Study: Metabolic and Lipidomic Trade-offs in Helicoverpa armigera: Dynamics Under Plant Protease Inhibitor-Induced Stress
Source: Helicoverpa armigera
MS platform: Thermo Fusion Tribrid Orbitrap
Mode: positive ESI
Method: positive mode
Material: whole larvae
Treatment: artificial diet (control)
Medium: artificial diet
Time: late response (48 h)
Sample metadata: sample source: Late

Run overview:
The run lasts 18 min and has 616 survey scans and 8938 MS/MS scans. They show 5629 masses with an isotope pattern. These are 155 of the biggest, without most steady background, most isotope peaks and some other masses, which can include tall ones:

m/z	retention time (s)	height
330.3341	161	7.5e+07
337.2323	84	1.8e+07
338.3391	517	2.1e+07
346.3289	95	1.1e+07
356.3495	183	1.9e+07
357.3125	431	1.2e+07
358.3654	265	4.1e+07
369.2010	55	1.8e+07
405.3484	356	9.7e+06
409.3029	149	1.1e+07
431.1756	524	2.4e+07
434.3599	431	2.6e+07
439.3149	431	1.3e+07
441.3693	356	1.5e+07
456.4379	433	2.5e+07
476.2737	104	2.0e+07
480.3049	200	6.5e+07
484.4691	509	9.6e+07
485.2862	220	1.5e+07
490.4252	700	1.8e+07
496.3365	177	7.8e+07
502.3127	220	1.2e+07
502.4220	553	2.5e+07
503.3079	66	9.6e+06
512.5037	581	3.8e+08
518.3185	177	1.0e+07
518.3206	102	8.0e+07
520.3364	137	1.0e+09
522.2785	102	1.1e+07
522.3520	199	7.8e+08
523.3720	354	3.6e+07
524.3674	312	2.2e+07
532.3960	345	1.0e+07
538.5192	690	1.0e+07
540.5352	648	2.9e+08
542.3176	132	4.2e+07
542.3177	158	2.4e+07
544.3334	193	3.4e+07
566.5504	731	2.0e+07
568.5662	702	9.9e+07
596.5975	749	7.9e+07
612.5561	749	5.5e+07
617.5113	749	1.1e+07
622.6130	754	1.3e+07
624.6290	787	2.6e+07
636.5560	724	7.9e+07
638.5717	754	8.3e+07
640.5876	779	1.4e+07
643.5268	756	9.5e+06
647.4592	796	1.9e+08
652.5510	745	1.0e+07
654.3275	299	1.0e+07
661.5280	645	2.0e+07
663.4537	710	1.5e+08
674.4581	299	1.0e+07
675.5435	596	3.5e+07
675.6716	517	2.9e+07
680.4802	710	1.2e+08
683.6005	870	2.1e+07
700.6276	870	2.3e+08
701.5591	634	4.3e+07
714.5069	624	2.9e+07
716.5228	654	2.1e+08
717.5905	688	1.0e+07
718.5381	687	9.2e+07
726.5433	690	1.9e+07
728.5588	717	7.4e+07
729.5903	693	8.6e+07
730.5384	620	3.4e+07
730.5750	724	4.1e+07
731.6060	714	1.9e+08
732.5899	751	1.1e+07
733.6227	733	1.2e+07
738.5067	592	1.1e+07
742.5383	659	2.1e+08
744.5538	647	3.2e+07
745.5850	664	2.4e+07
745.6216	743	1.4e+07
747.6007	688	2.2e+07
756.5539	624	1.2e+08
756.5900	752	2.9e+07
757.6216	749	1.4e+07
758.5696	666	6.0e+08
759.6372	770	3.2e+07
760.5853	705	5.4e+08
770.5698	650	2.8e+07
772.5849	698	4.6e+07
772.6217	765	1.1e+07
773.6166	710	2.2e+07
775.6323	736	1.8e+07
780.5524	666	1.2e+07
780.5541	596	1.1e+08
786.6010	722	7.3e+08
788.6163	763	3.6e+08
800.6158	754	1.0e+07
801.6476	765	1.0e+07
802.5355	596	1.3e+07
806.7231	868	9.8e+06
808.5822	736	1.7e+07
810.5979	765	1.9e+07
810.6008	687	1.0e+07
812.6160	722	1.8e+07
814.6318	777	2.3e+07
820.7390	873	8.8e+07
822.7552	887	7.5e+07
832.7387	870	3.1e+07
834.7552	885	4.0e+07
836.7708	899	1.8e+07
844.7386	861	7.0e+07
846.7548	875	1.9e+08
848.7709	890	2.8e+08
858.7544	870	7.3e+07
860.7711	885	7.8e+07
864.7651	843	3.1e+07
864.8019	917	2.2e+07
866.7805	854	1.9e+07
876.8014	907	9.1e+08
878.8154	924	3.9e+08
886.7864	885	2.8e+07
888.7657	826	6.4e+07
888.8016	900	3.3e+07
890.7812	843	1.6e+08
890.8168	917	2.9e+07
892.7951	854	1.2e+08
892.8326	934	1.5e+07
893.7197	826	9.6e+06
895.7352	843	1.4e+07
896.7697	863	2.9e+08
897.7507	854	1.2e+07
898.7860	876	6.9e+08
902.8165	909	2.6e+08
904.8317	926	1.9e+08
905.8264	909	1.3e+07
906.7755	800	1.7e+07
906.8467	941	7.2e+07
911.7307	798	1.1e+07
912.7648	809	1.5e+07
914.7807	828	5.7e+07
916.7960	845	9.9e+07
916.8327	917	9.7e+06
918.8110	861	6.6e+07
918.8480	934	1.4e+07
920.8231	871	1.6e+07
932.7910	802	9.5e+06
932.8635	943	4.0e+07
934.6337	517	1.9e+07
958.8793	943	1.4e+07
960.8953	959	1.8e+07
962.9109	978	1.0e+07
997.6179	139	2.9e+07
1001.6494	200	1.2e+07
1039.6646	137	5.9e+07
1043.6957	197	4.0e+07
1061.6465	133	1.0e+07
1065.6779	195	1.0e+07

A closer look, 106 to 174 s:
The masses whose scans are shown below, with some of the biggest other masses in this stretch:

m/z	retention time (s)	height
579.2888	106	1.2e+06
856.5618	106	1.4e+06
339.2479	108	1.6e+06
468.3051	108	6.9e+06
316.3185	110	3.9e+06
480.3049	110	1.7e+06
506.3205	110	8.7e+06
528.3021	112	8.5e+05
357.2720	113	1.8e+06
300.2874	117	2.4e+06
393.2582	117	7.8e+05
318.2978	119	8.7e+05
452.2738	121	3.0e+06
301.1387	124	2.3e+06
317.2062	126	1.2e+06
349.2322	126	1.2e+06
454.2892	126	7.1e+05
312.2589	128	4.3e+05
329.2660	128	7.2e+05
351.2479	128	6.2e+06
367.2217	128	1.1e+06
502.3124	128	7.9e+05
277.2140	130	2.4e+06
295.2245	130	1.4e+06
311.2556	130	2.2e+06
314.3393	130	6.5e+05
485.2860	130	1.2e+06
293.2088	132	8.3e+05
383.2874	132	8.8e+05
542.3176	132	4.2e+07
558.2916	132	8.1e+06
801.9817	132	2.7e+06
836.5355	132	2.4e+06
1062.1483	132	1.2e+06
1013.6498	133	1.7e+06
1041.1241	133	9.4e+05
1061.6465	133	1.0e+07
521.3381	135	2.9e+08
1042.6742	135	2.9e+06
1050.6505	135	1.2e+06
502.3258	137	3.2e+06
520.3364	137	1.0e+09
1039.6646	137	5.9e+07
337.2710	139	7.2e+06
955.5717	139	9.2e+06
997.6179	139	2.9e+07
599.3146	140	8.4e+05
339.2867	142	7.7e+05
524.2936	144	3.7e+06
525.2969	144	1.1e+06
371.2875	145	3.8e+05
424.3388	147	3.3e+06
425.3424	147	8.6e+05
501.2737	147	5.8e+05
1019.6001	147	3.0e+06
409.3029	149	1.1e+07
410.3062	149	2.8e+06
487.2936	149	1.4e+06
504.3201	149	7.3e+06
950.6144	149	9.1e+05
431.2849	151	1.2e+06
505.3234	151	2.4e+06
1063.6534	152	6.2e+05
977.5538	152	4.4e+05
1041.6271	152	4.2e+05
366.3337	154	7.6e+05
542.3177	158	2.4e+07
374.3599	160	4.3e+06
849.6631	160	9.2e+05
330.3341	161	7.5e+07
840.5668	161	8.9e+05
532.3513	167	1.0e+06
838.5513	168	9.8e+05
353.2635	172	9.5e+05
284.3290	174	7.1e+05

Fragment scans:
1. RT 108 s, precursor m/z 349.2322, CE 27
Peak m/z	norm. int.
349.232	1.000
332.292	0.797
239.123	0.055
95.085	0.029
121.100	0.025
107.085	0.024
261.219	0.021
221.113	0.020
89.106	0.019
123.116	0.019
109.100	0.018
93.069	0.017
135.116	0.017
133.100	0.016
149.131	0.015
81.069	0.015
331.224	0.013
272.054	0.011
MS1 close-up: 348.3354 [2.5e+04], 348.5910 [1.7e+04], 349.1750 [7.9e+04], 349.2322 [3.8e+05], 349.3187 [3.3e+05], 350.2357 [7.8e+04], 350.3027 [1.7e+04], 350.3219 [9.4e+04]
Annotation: Tentative composition C19H34NaO4+. A better scan would help confirm this. The spectrum may be mixed.

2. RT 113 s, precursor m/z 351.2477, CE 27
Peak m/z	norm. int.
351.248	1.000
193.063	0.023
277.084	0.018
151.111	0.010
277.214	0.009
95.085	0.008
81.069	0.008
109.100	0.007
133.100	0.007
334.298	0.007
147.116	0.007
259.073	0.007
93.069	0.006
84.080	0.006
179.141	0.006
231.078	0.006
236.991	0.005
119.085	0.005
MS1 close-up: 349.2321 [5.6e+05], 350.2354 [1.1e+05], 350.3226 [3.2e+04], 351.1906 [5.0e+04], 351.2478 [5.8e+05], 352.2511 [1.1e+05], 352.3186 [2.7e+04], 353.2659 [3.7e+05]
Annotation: Fragments with one fitting formula: 147.116 C11H15+, 133.100 C10H13+, 119.085 C9H11+, 109.100 C8H13+, 95.085 C7H11+, 93.069 C7H9+, 84.080 C5H10N+, 81.069 C6H9+. Often a marker: 84.080 (lysine or pipecolate immonium); isomers are possible. No formula scored well. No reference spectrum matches.

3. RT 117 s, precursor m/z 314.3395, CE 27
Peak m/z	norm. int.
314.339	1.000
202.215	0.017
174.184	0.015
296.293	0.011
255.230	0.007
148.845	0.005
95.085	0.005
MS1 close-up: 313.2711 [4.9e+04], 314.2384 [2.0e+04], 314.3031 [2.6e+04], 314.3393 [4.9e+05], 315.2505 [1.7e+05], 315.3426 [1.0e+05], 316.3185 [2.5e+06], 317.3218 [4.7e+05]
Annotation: Tentative composition C20H44NO+.
Fragment ions:
m/z 314.339 precursor
m/z 202.215 C12H28NO+
m/z 174.184 C10H24NO+
m/z 95.085 C7H11+

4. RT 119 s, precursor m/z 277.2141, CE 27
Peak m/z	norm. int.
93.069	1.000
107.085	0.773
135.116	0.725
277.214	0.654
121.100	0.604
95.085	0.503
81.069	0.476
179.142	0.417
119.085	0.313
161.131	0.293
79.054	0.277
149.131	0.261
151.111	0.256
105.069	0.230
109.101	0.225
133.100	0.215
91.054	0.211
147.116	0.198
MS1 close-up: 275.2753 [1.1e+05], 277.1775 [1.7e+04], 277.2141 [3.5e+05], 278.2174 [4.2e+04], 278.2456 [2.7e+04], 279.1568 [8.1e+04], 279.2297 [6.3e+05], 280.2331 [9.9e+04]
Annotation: Composition C18H29O2+; not identified further.
Fragment ions:
m/z 277.214 precursor
m/z 179.142 C12H19O+ loss of C6H10O
m/z 161.131 C12H17+
m/z 151.111 C10H15O+
m/z 149.131 C11H17+
m/z 147.116 C11H15+
m/z 135.116 C10H15+
m/z 133.100 C10H13+
m/z 121.100 C9H13+
m/z 119.085 C9H11+
m/z 109.101 C8H13+
m/z 107.085 C8H11+
m/z 105.069 C8H9+
m/z 95.085 C7H11+
m/z 93.069 C7H9+
m/z 91.054 C7H7+
m/z 81.069 C6H9+
m/z 79.054 C6H7+

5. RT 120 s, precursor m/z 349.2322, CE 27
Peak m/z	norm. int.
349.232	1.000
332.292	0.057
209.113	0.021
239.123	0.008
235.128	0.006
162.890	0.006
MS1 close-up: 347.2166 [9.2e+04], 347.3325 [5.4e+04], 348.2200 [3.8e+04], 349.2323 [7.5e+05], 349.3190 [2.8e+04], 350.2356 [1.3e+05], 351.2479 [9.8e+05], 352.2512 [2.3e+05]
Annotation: Tentative composition C19H34NaO4+. A better scan would help confirm this.

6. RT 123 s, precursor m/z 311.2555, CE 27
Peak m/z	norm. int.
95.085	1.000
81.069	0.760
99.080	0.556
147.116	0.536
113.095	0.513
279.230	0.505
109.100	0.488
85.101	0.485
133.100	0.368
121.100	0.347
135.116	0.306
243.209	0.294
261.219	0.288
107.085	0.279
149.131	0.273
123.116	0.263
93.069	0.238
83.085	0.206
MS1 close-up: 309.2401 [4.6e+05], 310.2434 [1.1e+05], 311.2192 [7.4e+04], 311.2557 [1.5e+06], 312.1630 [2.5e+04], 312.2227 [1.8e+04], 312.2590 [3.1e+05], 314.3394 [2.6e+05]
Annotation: A weak lead: FA 18:2;O methyl ester, C19H34O3, [M+H]+.
Fragment ions:
m/z 279.230 C18H31O2+ loss of CH4O
m/z 261.219 C18H29O+
m/z 243.209 C18H27+
m/z 149.131 C11H17+
m/z 147.116 C11H15+
m/z 135.116 C10H15+
m/z 133.100 C10H13+
m/z 123.116 C9H15+
m/z 121.100 C9H13+
m/z 113.095 C7H13O+
m/z 109.100 C8H13+
m/z 107.085 C8H11+
m/z 99.080 C6H11O+
m/z 95.085 C7H11+
m/z 93.069 C7H9+
m/z 85.101 C6H13+
m/z 83.085 C6H11+
m/z 81.069 C6H9+

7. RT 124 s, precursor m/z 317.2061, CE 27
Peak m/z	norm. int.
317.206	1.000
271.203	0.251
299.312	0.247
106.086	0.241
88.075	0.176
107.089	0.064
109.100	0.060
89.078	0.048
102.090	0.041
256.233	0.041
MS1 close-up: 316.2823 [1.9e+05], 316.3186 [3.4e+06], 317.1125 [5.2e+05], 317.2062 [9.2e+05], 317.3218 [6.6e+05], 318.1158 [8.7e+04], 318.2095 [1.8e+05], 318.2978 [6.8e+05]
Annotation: Tentative composition C18H30NaO3+. Another ion of the same compound would help confirm this. The spectrum may be mixed.

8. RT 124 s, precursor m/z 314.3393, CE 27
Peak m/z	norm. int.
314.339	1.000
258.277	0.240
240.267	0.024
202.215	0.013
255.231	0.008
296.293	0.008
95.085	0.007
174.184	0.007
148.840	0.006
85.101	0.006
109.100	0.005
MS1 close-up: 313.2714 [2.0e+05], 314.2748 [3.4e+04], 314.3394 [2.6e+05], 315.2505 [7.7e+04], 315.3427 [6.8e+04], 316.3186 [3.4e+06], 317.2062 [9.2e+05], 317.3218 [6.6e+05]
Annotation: Tentative composition C20H44NO+.
Fragment ions:
m/z 314.339 precursor
m/z 258.277 C16H36NO+ loss of C4H8
m/z 240.267 C16H34N+ loss of C4H10O
m/z 202.215 C12H28NO+

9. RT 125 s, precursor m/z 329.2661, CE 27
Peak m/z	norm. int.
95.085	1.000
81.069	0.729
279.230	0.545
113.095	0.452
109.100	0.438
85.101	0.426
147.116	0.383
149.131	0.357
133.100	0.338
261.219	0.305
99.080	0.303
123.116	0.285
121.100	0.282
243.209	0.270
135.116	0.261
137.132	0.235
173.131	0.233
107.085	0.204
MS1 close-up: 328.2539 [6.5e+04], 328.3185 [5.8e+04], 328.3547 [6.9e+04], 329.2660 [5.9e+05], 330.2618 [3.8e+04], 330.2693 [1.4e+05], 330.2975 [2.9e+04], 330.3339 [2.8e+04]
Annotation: A weak lead: FA 18:1;O2 methyl ester, C19H36O4, [M+H]+.
Fragment ions:
m/z 279.230 C18H31O2+
m/z 261.219 C18H29O+
m/z 243.209 C18H27+
m/z 173.131 C13H17+
m/z 149.131 C11H17+
m/z 147.116 C11H15+
m/z 137.132 C10H17+
m/z 135.116 C10H15+
m/z 133.100 C10H13+
m/z 123.116 C9H15+
m/z 121.100 C9H13+
m/z 113.095 C7H13O+
m/z 109.100 C8H13+
m/z 107.085 C8H11+
m/z 99.080 C6H11O+
m/z 95.085 C7H11+
m/z 85.101 C6H13+
m/z 81.069 C6H9+

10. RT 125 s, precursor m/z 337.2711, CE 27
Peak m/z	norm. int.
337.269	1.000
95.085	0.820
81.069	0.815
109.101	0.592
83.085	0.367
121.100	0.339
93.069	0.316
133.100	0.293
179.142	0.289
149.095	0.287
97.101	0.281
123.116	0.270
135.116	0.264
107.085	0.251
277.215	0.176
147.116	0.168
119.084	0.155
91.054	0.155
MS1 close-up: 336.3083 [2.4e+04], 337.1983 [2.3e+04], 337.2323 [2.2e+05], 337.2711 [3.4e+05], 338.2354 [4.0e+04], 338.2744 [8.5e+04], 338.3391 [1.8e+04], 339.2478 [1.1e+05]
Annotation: C21H37O3+; most likely C21H38O4 as [M+H-H2O]+. No structure assigned.
Fragment ions:
m/z 337.269 precursor
m/z 277.215 C18H29O2+ loss of C3H8O
m/z 179.142 C12H19O+
m/z 149.095 C10H13O+
m/z 147.116 C11H15+
m/z 135.116 C10H15+
m/z 133.100 C10H13+
m/z 123.116 C9H15+
m/z 121.100 C9H13+
m/z 119.084 C9H11+
m/z 109.101 C8H13+
m/z 107.085 C8H11+
m/z 97.101 C7H13+
m/z 95.085 C7H11+
m/z 93.069 C7H9+
m/z 91.054 C7H7+
m/z 83.085 C6H11+
m/z 81.069 C6H9+

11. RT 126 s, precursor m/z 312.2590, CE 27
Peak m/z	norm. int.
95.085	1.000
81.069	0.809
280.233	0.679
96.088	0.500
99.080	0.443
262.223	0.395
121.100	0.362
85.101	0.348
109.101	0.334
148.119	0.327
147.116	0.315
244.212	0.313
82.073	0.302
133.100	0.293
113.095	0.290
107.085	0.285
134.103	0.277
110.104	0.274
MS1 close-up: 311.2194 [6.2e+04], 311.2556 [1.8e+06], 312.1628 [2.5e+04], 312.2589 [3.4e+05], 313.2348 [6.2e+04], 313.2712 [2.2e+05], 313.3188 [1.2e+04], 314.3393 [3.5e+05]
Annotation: Tentative composition C19H35O3+. What was isolated is the M+1 isotope of that ion.

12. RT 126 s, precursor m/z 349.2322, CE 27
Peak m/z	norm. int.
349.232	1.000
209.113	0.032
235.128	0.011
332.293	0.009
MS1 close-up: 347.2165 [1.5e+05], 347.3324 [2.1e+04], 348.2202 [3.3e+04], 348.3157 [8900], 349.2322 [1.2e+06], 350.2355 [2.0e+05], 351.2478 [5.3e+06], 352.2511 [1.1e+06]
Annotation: Tentative composition C19H34NaO4+. A better scan would help confirm this.
Fragment ions:
m/z 349.232 precursor
m/z 235.128 C12H20NaO3+
m/z 209.113 C10H18NaO3+

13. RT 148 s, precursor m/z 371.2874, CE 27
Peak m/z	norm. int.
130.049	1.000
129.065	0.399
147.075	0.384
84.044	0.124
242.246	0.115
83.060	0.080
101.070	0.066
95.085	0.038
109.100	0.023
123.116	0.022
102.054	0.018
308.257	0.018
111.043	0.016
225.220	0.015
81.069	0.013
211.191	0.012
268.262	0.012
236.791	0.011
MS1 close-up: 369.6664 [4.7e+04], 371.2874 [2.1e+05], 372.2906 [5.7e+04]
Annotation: C20H39N2O4+; most likely C20H38N2O4 as [M+H]+. No structure assigned. Class: Carboxylic acids and derivatives.
Chance of each structure for C20H38N2O4 [M+H]+:
5-amino-5-oxo-2-(pentadecanoylamino)pentanoic acid, CCCCCCCCCCCCCCC(=O)NC(CCC(N)=O)C(=O)O (in silico): 0.09
other: 0.91
Fragment ions:
m/z 242.246 C15H32NO+
m/z 147.075 C5H11N2O3+
m/z 130.049 C5H8NO3+
m/z 129.065 C5H9N2O2+
m/z 101.070 C4H9N2O+
m/z 84.044 C4H6NO+
m/z 83.060 C4H7N2+

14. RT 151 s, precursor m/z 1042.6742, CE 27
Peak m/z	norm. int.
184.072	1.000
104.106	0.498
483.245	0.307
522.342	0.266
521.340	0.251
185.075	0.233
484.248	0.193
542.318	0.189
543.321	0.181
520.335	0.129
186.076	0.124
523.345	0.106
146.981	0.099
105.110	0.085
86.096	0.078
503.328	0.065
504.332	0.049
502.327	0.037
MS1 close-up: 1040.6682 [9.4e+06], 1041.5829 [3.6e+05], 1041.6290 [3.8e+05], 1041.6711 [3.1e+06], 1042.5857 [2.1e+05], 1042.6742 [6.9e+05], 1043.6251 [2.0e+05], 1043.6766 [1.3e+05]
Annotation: Fragments with one fitting formula: 104.106 C5H14NO+, 86.096 C5H12N+. Often a marker: 104.106 (choline); isomers are possible. No formula scored well. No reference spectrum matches.

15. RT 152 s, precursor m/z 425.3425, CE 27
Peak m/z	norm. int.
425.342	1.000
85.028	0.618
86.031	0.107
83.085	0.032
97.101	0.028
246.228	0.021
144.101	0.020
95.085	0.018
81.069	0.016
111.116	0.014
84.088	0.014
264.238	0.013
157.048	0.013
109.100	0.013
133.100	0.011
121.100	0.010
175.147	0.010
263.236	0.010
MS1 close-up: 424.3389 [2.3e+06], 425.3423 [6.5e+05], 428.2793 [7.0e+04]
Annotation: Likely the lipid CAR 18:2 (C25H46NO4, [M]+). What was isolated is the M+1 isotope of that ion.

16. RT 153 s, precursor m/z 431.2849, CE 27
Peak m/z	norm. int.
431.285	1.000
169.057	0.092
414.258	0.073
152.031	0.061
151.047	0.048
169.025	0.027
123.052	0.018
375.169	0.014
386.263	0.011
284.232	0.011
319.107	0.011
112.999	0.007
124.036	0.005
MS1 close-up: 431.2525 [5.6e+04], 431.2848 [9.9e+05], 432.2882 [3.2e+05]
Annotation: C23H40N2NaO4+; most likely C23H40N2O4 as [M+Na]+. No structure assigned. Class: Carboxylic acids and derivatives.
Fragment ions:
m/z 431.285 precursor
m/z 414.258 C23H37NNaO4+ loss of NH3
m/z 386.263 C22H37NNaO3+ loss of CH3NO
m/z 284.232 C18H31NNa+
m/z 169.057 C5H10N2NaO3+
m/z 152.031 C5H7NNaO3+
m/z 151.047 C5H8N2NaO2+
m/z 124.036 C4H7NNaO2+
m/z 123.052 C4H8N2NaO+

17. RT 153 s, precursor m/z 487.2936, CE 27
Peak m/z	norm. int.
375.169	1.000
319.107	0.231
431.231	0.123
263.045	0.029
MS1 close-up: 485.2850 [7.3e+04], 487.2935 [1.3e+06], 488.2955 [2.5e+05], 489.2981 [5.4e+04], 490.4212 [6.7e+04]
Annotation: [M+H]+ of C29H43O4P; best candidate, uncertain: CC(C)(C)c1cc2c(c(C(C)(C)C)c1)OP(=O)(O)Oc1c(cc(C(C)(C)C)cc1C(C)(C)C)C2. Class: Organic phosphoric acids and derivatives.
Chance of each structure for C29H43O4P [M+H]+:
CC(C)(C)c1cc2c(c(C(C)(C)C)c1)OP(=O)(O)Oc1c(cc(C(C)(C)C)cc1C(C)(C)C)C2: 0.54
CC(C)(C)c1ccc2c(C(C)(C)C)c1Cc1c(C(C)(C)C)ccc(c1C(C)(C)C)OP(=O)(O)O2: 0.04
COP1(=O)Oc2c(cc(C(C)(C)C)cc2C(C)(C)C)-c2cc(C(C)(C)C)cc(C(C)(C)C)c2O1: 0.04
CC(C)(C)c1cc2c(c(C(C)(C)C)c1)Cc1c(cc(C(C)(C)C)cc1C(C)(C)C)OP(=O)(O)O2: 0.04
other: 0.34
Fragment ions:
m/z 431.231 C25H36O4P+ loss of C4H8
m/z 375.169 C21H28O4P+
m/z 319.107 C17H20O4P+

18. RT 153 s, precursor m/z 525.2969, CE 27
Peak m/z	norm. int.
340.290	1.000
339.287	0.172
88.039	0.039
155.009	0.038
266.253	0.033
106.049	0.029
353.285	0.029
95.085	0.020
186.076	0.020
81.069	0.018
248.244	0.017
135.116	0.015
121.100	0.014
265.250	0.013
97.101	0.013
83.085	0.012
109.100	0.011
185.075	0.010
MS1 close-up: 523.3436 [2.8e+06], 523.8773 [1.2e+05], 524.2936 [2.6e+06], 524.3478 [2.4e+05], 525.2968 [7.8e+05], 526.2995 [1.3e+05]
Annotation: Tentative composition C24H47NO9P+. What was isolated is the M+1 isotope of that ion.

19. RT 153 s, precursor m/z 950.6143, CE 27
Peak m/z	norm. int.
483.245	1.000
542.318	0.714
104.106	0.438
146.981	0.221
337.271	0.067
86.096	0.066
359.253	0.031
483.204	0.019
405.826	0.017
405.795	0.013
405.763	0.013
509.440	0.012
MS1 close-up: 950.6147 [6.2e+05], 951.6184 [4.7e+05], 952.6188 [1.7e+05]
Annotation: Fragments with one fitting formula: 104.106 C5H14NO+, 86.096 C5H12N+. Often a marker: 104.106 (choline); isomers are possible. No formula scored well. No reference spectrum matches.

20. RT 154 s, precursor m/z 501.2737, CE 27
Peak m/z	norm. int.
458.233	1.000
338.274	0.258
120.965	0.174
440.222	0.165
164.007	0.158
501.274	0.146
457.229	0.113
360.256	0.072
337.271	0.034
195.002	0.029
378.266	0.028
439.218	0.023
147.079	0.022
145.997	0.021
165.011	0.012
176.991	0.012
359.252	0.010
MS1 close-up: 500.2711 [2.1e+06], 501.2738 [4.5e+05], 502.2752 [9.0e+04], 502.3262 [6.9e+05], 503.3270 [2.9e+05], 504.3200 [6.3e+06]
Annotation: Tentative composition C23H44NNaO7P+. What was isolated is the M+1 isotope of that ion.

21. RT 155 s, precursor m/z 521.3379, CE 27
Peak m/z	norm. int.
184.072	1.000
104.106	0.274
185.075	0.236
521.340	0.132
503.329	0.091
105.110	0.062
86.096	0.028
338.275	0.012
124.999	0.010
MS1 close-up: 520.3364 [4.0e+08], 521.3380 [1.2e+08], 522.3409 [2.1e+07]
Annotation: A weak lead: LPC 18:2, C26H50NO7P, [M+H]+. What was isolated is the M+1 isotope of that ion.

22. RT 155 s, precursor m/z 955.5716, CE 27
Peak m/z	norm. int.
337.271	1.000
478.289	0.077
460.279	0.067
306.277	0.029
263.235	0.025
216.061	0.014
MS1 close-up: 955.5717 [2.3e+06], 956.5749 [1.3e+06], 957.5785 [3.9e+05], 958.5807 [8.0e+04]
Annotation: Tentative composition C46H89N2O14P2+. Class: Glycerophospholipids.
Fragment ions:
m/z 337.271 C21H37O3+

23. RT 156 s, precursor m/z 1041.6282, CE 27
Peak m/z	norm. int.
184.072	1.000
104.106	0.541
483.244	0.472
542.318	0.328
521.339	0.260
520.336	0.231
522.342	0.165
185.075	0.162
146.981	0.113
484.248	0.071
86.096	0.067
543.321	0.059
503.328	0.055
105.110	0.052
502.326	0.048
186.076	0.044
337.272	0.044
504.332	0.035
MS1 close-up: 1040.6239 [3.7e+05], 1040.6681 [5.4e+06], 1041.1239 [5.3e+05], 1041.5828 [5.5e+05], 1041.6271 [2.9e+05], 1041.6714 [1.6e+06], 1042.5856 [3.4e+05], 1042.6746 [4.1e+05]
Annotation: Fragments with one fitting formula: 104.106 C5H14NO+, 86.096 C5H12N+. Often a marker: 104.106 (choline); isomers are possible. No formula scored well. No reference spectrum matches. The spectrum may be mixed.

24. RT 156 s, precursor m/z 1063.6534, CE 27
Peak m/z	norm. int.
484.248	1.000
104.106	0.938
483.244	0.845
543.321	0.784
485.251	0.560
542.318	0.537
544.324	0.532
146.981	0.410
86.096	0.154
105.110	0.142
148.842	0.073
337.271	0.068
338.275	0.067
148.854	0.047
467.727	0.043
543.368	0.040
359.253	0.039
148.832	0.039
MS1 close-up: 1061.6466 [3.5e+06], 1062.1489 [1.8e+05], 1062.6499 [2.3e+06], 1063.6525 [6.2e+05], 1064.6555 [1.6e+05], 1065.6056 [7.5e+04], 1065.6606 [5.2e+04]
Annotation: Tentative composition C52H100N2NaO14P2+. What was isolated is the M+2 isotope of that ion.

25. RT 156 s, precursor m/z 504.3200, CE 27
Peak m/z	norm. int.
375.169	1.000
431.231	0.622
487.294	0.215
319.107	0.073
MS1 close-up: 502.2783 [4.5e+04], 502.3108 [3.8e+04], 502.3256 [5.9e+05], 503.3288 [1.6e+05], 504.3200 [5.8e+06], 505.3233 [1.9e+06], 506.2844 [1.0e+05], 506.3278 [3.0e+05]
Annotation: Comes out with scan 17, and together they fit one molecule, C29H43O4P, as [M+H]+ there and [M+NH4]+ here. That would make the ion C29H47NO4P+.
Chance of each structure for C29H43O4P [M+NH4]+:
CC(C)(C)c1cc2c(c(C(C)(C)C)c1)OP(=O)(O)Oc1c(cc(C(C)(C)C)cc1C(C)(C)C)C2: 0.56
other: 0.44
Fragment ions:
m/z 487.294 C29H44O4P+ loss of NH3
m/z 431.231 C25H36O4P+ loss of C4H11N
m/z 375.169 C21H28O4P+
m/z 319.107 C17H20O4P+

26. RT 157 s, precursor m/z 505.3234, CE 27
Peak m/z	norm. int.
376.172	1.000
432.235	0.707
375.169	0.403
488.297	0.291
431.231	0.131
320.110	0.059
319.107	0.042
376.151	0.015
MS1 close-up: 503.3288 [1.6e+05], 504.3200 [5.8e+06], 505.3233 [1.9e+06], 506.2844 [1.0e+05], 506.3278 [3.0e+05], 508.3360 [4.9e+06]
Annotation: Tentative composition C29H47NO4P+. What was isolated is the M+1 isotope of that ion.

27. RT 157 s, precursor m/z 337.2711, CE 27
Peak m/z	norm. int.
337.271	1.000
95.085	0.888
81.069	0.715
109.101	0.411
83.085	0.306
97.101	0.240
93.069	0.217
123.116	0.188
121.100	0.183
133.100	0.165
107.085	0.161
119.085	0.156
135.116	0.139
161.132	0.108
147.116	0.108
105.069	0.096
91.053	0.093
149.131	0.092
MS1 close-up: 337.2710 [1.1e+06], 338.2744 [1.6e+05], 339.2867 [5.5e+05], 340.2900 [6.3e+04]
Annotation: Elutes with scan 22, which has this ion among its fragments, so it may be a piece broken off in the ion source. Without that clue: A weak lead: MG 18:2, C21H38O4, [M+H-H2O]+.
Fragment ions:
m/z 337.271 precursor
m/z 161.132 C12H17+
m/z 149.131 C11H17+
m/z 147.116 C11H15+
m/z 135.116 C10H15+
m/z 133.100 C10H13+
m/z 123.116 C9H15+
m/z 121.100 C9H13+
m/z 119.085 C9H11+
m/z 109.101 C8H13+
m/z 107.085 C8H11+
m/z 105.069 C8H9+
m/z 97.101 C7H13+
m/z 95.085 C7H11+
m/z 93.069 C7H9+
m/z 91.053 C7H7+
m/z 83.085 C6H11+
m/z 81.069 C6H9+

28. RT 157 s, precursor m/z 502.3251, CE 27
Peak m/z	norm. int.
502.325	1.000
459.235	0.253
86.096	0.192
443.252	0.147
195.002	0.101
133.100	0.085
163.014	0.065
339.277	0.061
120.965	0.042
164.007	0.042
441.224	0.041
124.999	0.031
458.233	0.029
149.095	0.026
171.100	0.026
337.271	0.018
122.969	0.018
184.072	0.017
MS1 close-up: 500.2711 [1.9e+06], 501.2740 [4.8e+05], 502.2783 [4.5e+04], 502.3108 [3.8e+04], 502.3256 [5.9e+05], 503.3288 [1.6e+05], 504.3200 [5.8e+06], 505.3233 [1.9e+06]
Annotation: Tentative composition C26H49NO6P+.
Fragment ions:
m/z 502.325 precursor
m/z 443.252 C23H40O6P+ loss of C3H9N
m/z 337.271 C21H37O3+
m/z 184.072 C5H15NO4P+
m/z 171.100 C9H15O3+
m/z 163.014 C5H8O4P+
m/z 149.095 C10H13O+
m/z 133.100 C10H13+
m/z 124.999 C2H6O4P+
m/z 86.096 C5H12N+

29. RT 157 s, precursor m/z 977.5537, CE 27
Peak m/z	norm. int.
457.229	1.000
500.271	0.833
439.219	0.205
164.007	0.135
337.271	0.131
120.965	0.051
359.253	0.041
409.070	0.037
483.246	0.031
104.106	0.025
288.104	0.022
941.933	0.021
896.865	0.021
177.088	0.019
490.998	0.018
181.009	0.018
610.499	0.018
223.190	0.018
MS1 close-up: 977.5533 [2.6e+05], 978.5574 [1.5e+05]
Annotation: Tentative composition C46H88N2NaO14P2+. Class: Glycerophospholipids.
Fragment ions:
m/z 164.007 C2H8NNaO4P+

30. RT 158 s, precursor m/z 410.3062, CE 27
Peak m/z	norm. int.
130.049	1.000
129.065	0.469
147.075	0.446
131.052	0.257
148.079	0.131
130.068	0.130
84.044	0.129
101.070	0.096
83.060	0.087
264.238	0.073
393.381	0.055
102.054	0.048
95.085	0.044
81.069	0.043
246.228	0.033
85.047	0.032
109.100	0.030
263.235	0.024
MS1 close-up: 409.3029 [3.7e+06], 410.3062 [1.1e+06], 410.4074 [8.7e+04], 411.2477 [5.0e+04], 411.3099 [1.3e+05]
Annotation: Tentative composition C23H41N2O4+. What was isolated is the M+1 isotope of that ion.

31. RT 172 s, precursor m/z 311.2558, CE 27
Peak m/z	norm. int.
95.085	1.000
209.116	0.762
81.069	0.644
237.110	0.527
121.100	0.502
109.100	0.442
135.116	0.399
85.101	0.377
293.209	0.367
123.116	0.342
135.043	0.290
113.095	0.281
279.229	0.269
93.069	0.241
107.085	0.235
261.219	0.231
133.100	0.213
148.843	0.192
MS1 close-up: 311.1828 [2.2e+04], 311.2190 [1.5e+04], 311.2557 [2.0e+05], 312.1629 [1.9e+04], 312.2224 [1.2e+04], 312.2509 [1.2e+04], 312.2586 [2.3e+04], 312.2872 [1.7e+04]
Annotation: This mass peaks at the same time as that of scan 9, and together they fit one molecule, C19H36O4, as [M+H]+ there and [M+H-H2O]+ here. The ion is then C19H35O3+.
Fragment ions:
m/z 279.229 C18H31O2+ loss of CH4O
m/z 261.219 C18H29O+
m/z 135.116 C10H15+
m/z 133.100 C10H13+
m/z 123.116 C9H15+
m/z 121.100 C9H13+
m/z 113.095 C7H13O+
m/z 109.100 C8H13+
m/z 107.085 C8H11+
m/z 95.085 C7H11+
m/z 93.069 C7H9+
m/z 85.101 C6H13+
m/z 81.069 C6H9+

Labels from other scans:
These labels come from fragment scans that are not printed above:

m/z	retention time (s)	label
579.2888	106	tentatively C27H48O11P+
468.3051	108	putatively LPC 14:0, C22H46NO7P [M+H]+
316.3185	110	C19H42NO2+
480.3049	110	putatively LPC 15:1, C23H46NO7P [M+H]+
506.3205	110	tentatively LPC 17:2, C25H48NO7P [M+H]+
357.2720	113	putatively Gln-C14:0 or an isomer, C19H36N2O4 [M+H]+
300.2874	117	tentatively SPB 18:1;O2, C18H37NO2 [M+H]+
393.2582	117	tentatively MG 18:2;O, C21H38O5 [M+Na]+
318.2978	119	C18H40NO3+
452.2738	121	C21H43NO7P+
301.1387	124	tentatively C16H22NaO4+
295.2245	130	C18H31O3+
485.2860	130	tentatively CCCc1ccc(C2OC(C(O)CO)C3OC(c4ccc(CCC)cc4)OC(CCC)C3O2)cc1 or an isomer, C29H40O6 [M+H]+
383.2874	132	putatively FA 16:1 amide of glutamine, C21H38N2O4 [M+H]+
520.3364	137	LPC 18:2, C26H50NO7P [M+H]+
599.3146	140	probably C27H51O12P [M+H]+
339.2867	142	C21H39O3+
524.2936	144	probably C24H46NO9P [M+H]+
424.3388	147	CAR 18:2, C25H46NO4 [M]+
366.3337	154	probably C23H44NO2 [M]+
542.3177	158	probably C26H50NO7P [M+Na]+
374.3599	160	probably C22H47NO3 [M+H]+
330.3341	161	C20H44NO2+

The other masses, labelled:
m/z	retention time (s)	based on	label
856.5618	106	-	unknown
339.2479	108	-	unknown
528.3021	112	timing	probably [M+Na]+ of the molecule that gives 506.3205 (tentatively LPC 17:2)
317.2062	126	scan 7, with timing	probably [M+Na]+ of the molecule that gives 295.2245 (C18H30O3)
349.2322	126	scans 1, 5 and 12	tentatively C19H34NaO4+ (the spectrum may be mixed)
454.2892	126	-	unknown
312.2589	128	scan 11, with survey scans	probably an isotope peak of 311.2556
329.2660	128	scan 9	tentatively FA 18:1;O2 methyl ester, C19H36O4 [M+H]+
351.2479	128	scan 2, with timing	probably [M+Na]+ of the molecule that gives 329.2660 (tentatively FA 18:1;O2 methyl ester)
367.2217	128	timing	probably [M+K]+ of the molecule that gives 329.2660 (tentatively FA 18:1;O2 methyl ester)
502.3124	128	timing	probably [M+NH4]+ of the molecule that gives 485.2860 (C29H40O6)
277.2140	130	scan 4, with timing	probably [M+H-H2O]+ of the molecule that gives 295.2245 (C18H30O3)
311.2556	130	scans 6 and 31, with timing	tentatively FA 18:2;O methyl ester, C19H34O3 [M+H]+, though it may just be [M+H-H2O]+ of the molecule that gives 329.2660 (tentatively FA 18:1;O2 methyl ester)
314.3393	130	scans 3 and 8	tentatively C20H44NO+
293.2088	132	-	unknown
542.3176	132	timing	probably [M+Na]+ of the molecule that gives 520.3364 (LPC 18:2)
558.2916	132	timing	probably [M+K]+ of the molecule that gives 520.3364 (LPC 18:2)
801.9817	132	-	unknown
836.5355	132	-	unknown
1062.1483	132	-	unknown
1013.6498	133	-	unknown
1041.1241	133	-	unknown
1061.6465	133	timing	probably [2M+Na]+ of the molecule that gives 520.3364 (LPC 18:2)
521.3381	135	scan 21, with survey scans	probably an isotope peak of 520.3364
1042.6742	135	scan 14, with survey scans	probably an isotope peak of 1039.6646
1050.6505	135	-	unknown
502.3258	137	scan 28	tentatively C26H49NO6P+
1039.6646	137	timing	probably [2M+H]+ of the molecule that gives 520.3364 (LPC 18:2)
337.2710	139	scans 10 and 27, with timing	tentatively MG 18:2, C21H38O4 [M+H-H2O]+, though it may just be an in-source fragment of the molecule that gives 955.5717 (tentatively C46H89N2O14P2+)
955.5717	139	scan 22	tentatively C46H89N2O14P2+
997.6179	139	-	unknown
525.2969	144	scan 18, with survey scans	probably an isotope peak of 524.2936
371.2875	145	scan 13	probably C20H38N2O4 [M+H]+
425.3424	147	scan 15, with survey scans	probably an isotope peak of 424.3388
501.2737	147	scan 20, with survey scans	probably an isotope peak of 500.2712
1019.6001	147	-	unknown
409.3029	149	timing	probably [M+H]+ of the molecule that gives 431.2849 (C23H40N2O4)
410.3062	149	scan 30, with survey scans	probably an isotope peak of 409.3029
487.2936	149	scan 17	tentatively CC(C)(C)c1cc2c(c(C(C)(C)C)c1)OP(=O)(O)Oc1c(cc(C(C)(C)C)cc1C(C)(C)C)C2, C29H43O4P [M+H]+, usually a lab contaminant
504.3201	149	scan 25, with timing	probably [M+NH4]+ of the molecule that gives 487.2936 (C29H43O4P), usually a lab contaminant
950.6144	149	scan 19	unknown
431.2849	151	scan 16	probably C23H40N2O4 [M+Na]+
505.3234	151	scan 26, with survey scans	probably an isotope peak of 504.3201
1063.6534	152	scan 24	perhaps an isotope peak of C52H100N2NaO14P2+
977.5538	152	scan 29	tentatively C46H88N2NaO14P2+
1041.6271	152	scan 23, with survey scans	probably an isotope peak of 1040.6250
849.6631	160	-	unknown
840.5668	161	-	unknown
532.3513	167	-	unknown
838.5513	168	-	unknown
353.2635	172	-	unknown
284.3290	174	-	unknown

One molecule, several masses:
- At 110 s, 2 masses probably come from one molecule, tentatively LPC 17:2 (C25H48NO7P): 506.3205 [M+H]+ and 528.3021 [M+Na]+.
- At 128 s, 3 masses probably come from one molecule, tentatively FA 18:1;O2 methyl ester (C19H36O4): 329.2660 [M+H]+, 351.2479 [M+Na]+ and 367.2217 [M+K]+.
- At 130 s, 2 masses probably come from one molecule, tentatively CCCc1ccc(C2OC(C(O)CO)C3OC(c4ccc(CCC)cc4)OC(CCC)C3O2)cc1 or an isomer (C29H40O6): 485.2860 [M+H]+ and 502.3124 [M+NH4]+.
- At 130 s, 3 masses probably come from one molecule, C18H30O3: 295.2245 [M+H]+, 317.2062 [M+Na]+ and 277.2140 [M+H-H2O]+.
- At 137 s, 5 masses probably come from one molecule, LPC 18:2 (C26H50NO7P): 520.3364 [M+H]+, 542.3176 [M+Na]+, 558.2916 [M+K]+, 1039.6646 [2M+H]+ and 1061.6465 [2M+Na]+.
- At 149 s, 2 masses probably come from one molecule, tentatively CC(C)(C)c1cc2c(c(C(C)(C)C)c1)OP(=O)(O)Oc1c(cc(C(C)(C)C)cc1C(C)(C)C)C2 (C29H43O4P), usually a lab contaminant: 487.2936 [M+H]+ and 504.3201 [M+NH4]+.
- At 151 s, 2 masses probably come from one molecule, C23H40N2O4: 431.2849 [M+Na]+ and 409.3029 [M+H]+.